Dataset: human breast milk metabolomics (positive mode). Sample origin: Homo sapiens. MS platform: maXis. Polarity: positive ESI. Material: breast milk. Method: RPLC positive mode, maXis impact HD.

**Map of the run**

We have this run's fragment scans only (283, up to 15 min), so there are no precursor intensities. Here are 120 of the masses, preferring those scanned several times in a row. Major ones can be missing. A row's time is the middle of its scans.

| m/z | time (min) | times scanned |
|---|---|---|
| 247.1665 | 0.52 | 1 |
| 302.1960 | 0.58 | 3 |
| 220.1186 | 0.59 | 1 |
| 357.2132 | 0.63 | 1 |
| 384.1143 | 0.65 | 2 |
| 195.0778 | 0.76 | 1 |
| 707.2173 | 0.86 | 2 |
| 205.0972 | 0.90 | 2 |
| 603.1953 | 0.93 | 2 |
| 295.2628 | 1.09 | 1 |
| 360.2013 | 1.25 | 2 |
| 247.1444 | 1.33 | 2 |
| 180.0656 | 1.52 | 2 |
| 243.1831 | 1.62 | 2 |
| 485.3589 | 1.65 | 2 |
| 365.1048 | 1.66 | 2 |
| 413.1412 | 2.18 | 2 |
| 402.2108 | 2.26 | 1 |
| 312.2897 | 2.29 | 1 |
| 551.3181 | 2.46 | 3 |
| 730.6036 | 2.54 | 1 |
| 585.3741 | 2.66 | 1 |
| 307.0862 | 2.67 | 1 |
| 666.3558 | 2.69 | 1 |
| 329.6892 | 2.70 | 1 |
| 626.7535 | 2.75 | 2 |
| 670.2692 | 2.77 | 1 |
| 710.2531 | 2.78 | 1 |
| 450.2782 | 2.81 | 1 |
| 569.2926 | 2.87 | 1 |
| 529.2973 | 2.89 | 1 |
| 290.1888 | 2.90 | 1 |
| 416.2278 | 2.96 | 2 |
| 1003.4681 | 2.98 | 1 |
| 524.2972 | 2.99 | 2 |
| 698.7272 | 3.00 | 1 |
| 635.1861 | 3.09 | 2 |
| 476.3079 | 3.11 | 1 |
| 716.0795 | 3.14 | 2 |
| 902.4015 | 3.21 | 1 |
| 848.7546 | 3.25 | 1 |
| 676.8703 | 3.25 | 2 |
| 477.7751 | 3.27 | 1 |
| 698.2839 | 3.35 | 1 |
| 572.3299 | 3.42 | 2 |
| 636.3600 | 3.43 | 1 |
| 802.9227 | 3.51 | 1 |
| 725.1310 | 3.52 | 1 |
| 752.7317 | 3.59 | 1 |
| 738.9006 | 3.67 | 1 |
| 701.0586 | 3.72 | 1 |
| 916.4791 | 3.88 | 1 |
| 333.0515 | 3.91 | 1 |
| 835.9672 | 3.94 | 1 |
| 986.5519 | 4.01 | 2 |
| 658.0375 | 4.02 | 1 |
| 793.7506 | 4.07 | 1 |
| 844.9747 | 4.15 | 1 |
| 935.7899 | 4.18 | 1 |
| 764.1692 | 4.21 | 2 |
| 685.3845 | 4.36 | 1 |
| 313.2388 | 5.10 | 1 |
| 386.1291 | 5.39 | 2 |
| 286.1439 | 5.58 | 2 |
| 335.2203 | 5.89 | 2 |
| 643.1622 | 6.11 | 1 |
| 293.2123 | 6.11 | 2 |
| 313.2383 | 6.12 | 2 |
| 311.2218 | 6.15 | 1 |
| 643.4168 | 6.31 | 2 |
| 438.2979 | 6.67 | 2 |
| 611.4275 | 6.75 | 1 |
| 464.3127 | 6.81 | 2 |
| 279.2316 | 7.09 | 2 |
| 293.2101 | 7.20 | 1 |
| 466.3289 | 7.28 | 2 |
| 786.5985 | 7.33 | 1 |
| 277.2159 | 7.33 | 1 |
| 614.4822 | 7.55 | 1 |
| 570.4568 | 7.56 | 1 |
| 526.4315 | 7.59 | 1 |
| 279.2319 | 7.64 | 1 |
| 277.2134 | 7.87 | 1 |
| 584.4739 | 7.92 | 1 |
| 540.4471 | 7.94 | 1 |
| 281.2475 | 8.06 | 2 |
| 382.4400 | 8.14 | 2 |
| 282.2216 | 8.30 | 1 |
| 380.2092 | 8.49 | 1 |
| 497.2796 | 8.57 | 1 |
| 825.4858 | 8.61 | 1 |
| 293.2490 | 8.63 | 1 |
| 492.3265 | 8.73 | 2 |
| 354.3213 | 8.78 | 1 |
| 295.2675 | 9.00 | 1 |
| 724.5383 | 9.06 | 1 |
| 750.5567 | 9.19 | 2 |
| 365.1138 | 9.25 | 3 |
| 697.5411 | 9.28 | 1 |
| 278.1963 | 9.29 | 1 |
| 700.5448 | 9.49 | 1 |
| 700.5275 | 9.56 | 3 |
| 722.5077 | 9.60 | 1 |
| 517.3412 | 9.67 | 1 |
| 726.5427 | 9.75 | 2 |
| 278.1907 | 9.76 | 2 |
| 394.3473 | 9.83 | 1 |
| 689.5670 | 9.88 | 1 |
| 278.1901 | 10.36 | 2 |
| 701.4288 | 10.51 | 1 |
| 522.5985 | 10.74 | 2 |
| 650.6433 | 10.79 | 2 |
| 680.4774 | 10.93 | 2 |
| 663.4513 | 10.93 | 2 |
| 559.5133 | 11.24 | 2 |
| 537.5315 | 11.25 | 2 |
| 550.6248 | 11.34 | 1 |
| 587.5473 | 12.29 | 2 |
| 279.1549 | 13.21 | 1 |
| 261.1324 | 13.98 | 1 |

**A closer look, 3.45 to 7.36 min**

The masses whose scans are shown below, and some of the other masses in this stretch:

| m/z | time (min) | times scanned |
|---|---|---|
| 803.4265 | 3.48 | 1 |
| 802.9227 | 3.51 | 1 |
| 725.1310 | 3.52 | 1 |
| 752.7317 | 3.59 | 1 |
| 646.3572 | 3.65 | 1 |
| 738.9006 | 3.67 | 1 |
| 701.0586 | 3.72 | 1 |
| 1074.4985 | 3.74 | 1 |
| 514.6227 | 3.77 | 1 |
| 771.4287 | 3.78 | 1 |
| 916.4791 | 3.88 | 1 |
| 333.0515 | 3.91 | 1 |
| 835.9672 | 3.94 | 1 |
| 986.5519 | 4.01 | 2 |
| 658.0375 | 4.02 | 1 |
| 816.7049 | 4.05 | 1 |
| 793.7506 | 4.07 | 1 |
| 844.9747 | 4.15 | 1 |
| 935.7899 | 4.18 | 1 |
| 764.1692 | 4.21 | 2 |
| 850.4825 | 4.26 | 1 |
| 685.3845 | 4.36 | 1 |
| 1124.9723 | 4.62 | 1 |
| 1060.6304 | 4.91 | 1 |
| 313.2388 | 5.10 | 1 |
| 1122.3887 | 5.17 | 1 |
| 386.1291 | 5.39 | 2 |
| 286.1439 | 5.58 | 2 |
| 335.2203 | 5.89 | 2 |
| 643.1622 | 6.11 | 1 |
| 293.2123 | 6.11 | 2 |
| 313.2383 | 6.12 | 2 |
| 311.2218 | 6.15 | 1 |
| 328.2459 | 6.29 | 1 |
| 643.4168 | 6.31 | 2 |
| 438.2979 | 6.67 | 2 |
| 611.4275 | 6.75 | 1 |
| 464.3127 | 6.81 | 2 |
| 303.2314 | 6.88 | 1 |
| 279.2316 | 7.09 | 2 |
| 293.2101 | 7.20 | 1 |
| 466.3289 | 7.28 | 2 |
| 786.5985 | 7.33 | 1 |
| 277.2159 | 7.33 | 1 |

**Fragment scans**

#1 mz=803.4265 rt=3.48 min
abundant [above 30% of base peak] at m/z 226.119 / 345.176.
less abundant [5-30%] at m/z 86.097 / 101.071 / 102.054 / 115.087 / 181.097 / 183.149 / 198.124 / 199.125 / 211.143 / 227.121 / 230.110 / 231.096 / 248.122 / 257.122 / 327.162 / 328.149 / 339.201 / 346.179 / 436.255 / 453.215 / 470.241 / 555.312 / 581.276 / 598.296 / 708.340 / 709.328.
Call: Small ions: 115.087 C5H11N2O+, 102.054 C4H8NO2+, 101.071 C4H9N2O+, 86.097 C5H12N+. Formula: undetermined. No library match.

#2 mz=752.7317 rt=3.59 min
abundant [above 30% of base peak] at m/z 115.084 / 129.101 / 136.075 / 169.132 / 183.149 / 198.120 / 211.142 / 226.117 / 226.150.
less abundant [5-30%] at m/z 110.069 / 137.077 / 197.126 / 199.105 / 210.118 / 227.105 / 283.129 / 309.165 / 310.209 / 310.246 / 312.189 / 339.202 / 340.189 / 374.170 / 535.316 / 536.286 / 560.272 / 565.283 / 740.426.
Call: Formula: undetermined. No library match.

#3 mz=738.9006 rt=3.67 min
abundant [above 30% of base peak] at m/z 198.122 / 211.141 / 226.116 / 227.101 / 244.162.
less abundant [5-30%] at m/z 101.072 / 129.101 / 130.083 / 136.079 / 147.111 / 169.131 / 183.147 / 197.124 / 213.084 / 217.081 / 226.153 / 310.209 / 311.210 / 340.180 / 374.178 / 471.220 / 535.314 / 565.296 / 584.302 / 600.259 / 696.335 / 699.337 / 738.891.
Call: Small ions: 101.072 C4H9N2O+. Formula: undetermined. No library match.

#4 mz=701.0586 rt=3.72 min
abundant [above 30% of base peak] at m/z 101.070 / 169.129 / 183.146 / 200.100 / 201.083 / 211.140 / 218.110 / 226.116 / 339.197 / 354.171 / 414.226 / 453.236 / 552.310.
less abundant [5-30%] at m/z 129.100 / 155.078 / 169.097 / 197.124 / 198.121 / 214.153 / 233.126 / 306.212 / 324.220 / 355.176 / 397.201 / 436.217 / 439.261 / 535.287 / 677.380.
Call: Small ions: 101.070 C4H9N2O+. Formula: undetermined. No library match.

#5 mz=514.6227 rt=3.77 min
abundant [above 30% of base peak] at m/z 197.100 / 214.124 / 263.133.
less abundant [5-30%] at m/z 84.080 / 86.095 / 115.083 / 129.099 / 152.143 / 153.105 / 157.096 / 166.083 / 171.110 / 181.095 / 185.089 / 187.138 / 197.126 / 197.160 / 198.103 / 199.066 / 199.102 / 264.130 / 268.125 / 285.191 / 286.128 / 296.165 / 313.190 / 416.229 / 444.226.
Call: Small ions: 86.095 C5H12N+, 84.080 C5H10N+. Formula: undetermined. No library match.

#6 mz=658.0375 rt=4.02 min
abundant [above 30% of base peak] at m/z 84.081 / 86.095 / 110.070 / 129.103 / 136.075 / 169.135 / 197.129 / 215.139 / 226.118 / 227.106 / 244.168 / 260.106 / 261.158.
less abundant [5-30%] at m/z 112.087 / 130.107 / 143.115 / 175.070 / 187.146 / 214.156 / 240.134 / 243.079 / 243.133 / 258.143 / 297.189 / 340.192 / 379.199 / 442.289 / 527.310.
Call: Small ions: 84.081 C5H10N+. Formula: undetermined. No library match.

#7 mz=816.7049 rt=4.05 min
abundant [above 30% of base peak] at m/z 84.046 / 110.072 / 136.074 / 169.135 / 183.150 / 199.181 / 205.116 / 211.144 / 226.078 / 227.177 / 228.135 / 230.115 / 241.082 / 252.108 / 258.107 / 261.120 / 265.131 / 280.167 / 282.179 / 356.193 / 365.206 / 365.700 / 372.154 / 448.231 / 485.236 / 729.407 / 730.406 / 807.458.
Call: Small ions: 84.046 C4H6NO+. Formula: undetermined. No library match.

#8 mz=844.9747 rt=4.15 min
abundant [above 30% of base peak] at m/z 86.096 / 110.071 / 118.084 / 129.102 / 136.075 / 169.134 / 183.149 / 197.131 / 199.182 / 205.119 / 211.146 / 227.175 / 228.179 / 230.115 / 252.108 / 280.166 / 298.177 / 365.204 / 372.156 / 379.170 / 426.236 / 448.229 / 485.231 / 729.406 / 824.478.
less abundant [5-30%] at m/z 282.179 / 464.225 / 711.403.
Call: Small ions: 86.096 C5H12N+. Formula: undetermined. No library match.

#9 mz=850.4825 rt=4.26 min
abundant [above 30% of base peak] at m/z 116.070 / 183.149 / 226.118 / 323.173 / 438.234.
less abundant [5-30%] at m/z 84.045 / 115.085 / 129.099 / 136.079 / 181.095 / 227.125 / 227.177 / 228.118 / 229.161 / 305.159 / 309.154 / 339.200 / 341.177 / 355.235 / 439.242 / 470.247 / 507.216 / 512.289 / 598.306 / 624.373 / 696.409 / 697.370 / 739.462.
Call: Small ions: 116.070 C5H10NO2+, 115.085 C5H11N2O+, 84.045 C4H6NO+. Formula: undetermined. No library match.

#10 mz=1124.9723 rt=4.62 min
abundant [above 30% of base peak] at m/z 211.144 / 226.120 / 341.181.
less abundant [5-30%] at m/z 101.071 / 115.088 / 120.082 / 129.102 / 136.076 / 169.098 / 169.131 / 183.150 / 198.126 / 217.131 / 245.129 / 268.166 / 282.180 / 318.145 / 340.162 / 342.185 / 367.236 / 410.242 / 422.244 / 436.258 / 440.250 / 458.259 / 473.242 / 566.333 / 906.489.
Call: Small ions: 120.082 C8H10N+, 115.088 C5H11N2O+, 101.071 C4H9N2O+. Formula: undetermined. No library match.

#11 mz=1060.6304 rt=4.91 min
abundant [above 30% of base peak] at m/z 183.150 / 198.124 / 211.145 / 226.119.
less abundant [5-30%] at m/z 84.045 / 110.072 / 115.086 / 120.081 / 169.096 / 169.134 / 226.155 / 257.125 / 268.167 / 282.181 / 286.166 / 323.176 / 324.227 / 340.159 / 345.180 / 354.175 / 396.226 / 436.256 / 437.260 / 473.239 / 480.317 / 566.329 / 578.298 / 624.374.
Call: Small ions: 120.081 C8H10N+, 115.086 C5H11N2O+. Formula: undetermined. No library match.

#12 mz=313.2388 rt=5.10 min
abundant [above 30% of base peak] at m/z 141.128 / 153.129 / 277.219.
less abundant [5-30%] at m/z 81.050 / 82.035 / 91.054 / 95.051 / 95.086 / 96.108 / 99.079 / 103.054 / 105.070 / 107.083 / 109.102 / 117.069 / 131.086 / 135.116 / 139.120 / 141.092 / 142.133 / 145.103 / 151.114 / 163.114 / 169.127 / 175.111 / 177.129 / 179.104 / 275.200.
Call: Mass differences fit 2 H2O to 277.219. Fragments: 153.129 C10H17O+, 141.128 C9H17O+. Tentative composition C18H33O4+.

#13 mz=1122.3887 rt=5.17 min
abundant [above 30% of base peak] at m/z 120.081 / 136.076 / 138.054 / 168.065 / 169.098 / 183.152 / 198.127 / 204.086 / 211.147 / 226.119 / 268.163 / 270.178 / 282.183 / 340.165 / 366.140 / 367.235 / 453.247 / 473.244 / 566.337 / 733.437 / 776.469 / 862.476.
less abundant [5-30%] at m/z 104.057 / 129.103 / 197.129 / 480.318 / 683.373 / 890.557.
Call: Small ions: 120.081 C8H10N+. Formula: undetermined. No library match.

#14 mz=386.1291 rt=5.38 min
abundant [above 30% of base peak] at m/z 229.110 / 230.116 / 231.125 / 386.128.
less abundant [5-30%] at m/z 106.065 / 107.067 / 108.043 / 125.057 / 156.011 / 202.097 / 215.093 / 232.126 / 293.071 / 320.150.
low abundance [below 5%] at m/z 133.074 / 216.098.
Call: Fragments: 293.071 C12H13N4O3S+, 231.125 C12H15N4O+, 215.093 C11H11N4O+, 202.097 C11H12N3O+, 106.065 C7H8N+. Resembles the [M+H]+ spectrum of Sulfapyrazole (Cc1cc(NS(=O)(=O)c2ccc(N)cc2)n(-c2ccccc2)n1, m/z 329.1067); the precursor differs by +C2H3NO. Ion C18H20N5O3S+, neutral C18H19N5O3S. Treat the relationship as a lead only.

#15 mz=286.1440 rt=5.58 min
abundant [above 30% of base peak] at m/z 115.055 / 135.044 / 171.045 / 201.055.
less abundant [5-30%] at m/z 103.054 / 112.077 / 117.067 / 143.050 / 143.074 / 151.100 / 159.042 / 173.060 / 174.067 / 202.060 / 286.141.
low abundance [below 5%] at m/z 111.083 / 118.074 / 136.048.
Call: The precursor loses C5H11N (piperidine) to 201.055. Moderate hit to Piperine, O=C(C=CC=Cc1ccc2c(c1)OCO2)N1CCCCC1; C17H19NO3 as [M+H]+. The formula is firmer than the structure. Class: Alkaloids and derivatives.

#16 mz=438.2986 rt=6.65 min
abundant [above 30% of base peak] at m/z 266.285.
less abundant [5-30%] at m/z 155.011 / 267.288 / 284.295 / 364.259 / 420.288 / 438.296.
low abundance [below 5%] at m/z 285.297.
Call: The precursor loses C3H6O2 (methyl acetate or propionic acid) to 364.259. C21H44NO6P, seen as [M+H]+: LPE O-16:1. Double-bond position and branching are not determined. Class: ether lysophosphatidylethanolamine.

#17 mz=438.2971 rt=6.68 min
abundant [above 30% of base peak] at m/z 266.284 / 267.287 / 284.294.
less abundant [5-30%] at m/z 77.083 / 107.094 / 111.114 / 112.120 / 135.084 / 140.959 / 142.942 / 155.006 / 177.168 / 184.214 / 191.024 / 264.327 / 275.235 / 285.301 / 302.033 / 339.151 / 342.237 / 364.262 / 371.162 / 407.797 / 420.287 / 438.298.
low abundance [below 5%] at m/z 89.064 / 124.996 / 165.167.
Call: Assigned product ions: 420.287 C21H43NO5P+, 364.262 C18H39NO4P+, 284.294 C18H38NO+, 275.235 C19H31O+, 266.284 C18H36N+, 140.959 CH2O6P+. Composition C21H45NO6P+; not identified further. Likely class: Glycerophospholipids.

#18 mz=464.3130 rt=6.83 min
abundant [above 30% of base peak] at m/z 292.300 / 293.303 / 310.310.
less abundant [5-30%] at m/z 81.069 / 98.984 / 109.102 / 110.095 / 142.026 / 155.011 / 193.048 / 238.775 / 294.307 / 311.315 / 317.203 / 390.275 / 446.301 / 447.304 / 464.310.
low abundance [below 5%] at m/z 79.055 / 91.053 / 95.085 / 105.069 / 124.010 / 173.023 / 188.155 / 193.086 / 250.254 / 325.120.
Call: C23H47NO6P+; most likely C23H46NO6P as [M+H]+. No structure assigned. Likely class: Glycerophospholipids.
Candidates for C23H46NO6P [M+H]+, with the chance of each: 0.14 CCCCCC=CCC=CCCCCCCCCNCCOP(=O)(O)OCC(O)CO (in silico) | 0.86 not listed

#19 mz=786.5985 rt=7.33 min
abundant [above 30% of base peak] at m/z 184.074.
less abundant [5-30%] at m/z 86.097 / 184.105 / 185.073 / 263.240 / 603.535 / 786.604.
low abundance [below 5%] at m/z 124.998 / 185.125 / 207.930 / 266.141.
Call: Level 3: PC 36:2 | C44H84NO8P | [M+H]+.

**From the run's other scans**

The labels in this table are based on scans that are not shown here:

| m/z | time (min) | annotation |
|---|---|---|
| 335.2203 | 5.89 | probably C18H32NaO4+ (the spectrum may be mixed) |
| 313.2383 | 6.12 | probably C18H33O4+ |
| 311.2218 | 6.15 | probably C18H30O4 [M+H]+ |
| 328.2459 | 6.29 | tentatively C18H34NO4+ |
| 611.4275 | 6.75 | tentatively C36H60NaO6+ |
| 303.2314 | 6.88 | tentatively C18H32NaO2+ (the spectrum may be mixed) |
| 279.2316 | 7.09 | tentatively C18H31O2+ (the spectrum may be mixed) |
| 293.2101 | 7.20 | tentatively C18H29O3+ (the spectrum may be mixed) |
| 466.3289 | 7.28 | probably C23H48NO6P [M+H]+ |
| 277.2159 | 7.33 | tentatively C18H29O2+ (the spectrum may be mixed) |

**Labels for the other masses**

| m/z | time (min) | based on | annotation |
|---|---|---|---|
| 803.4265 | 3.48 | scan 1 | unknown |
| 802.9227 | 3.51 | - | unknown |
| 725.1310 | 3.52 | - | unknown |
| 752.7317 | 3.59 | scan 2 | unknown |
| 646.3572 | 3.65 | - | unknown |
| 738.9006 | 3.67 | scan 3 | unknown |
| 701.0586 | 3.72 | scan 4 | unknown |
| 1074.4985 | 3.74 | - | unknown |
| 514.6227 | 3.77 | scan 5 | unknown |
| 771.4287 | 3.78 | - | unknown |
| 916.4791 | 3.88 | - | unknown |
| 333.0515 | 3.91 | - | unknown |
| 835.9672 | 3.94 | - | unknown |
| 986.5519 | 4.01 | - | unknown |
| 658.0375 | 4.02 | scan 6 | unknown |
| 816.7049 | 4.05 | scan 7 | unknown |
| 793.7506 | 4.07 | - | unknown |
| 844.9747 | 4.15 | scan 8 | unknown |
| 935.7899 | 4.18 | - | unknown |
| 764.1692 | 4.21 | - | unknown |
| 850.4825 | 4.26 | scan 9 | unknown |
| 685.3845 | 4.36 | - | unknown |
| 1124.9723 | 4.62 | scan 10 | unknown |
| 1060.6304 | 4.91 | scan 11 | unknown |
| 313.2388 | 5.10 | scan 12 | tentatively C18H33O4+ |
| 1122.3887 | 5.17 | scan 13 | unknown |
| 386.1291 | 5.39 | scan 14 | probably C18H19N5O3S [M+H]+ |
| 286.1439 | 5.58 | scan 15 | tentatively Piperine or an isomer, C17H19NO3 [M+H]+ |
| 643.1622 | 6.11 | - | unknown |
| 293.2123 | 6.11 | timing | probably [M+H-H2O]+ of the molecule that gives 311.2218 (C18H30O4) |
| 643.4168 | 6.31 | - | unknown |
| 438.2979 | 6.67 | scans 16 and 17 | putatively LPE O-16:1, C21H44NO6P [M+H]+ |
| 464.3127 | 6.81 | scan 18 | probably C23H46NO6P [M+H]+ |
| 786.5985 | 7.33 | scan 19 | PC 36:2, C44H84NO8P [M+H]+ |

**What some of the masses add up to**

- At 6.15 min, 2 masses probably come from one molecule, C18H30O4: 311.2218 [M+H]+ and 293.2123 [M+H-H2O]+.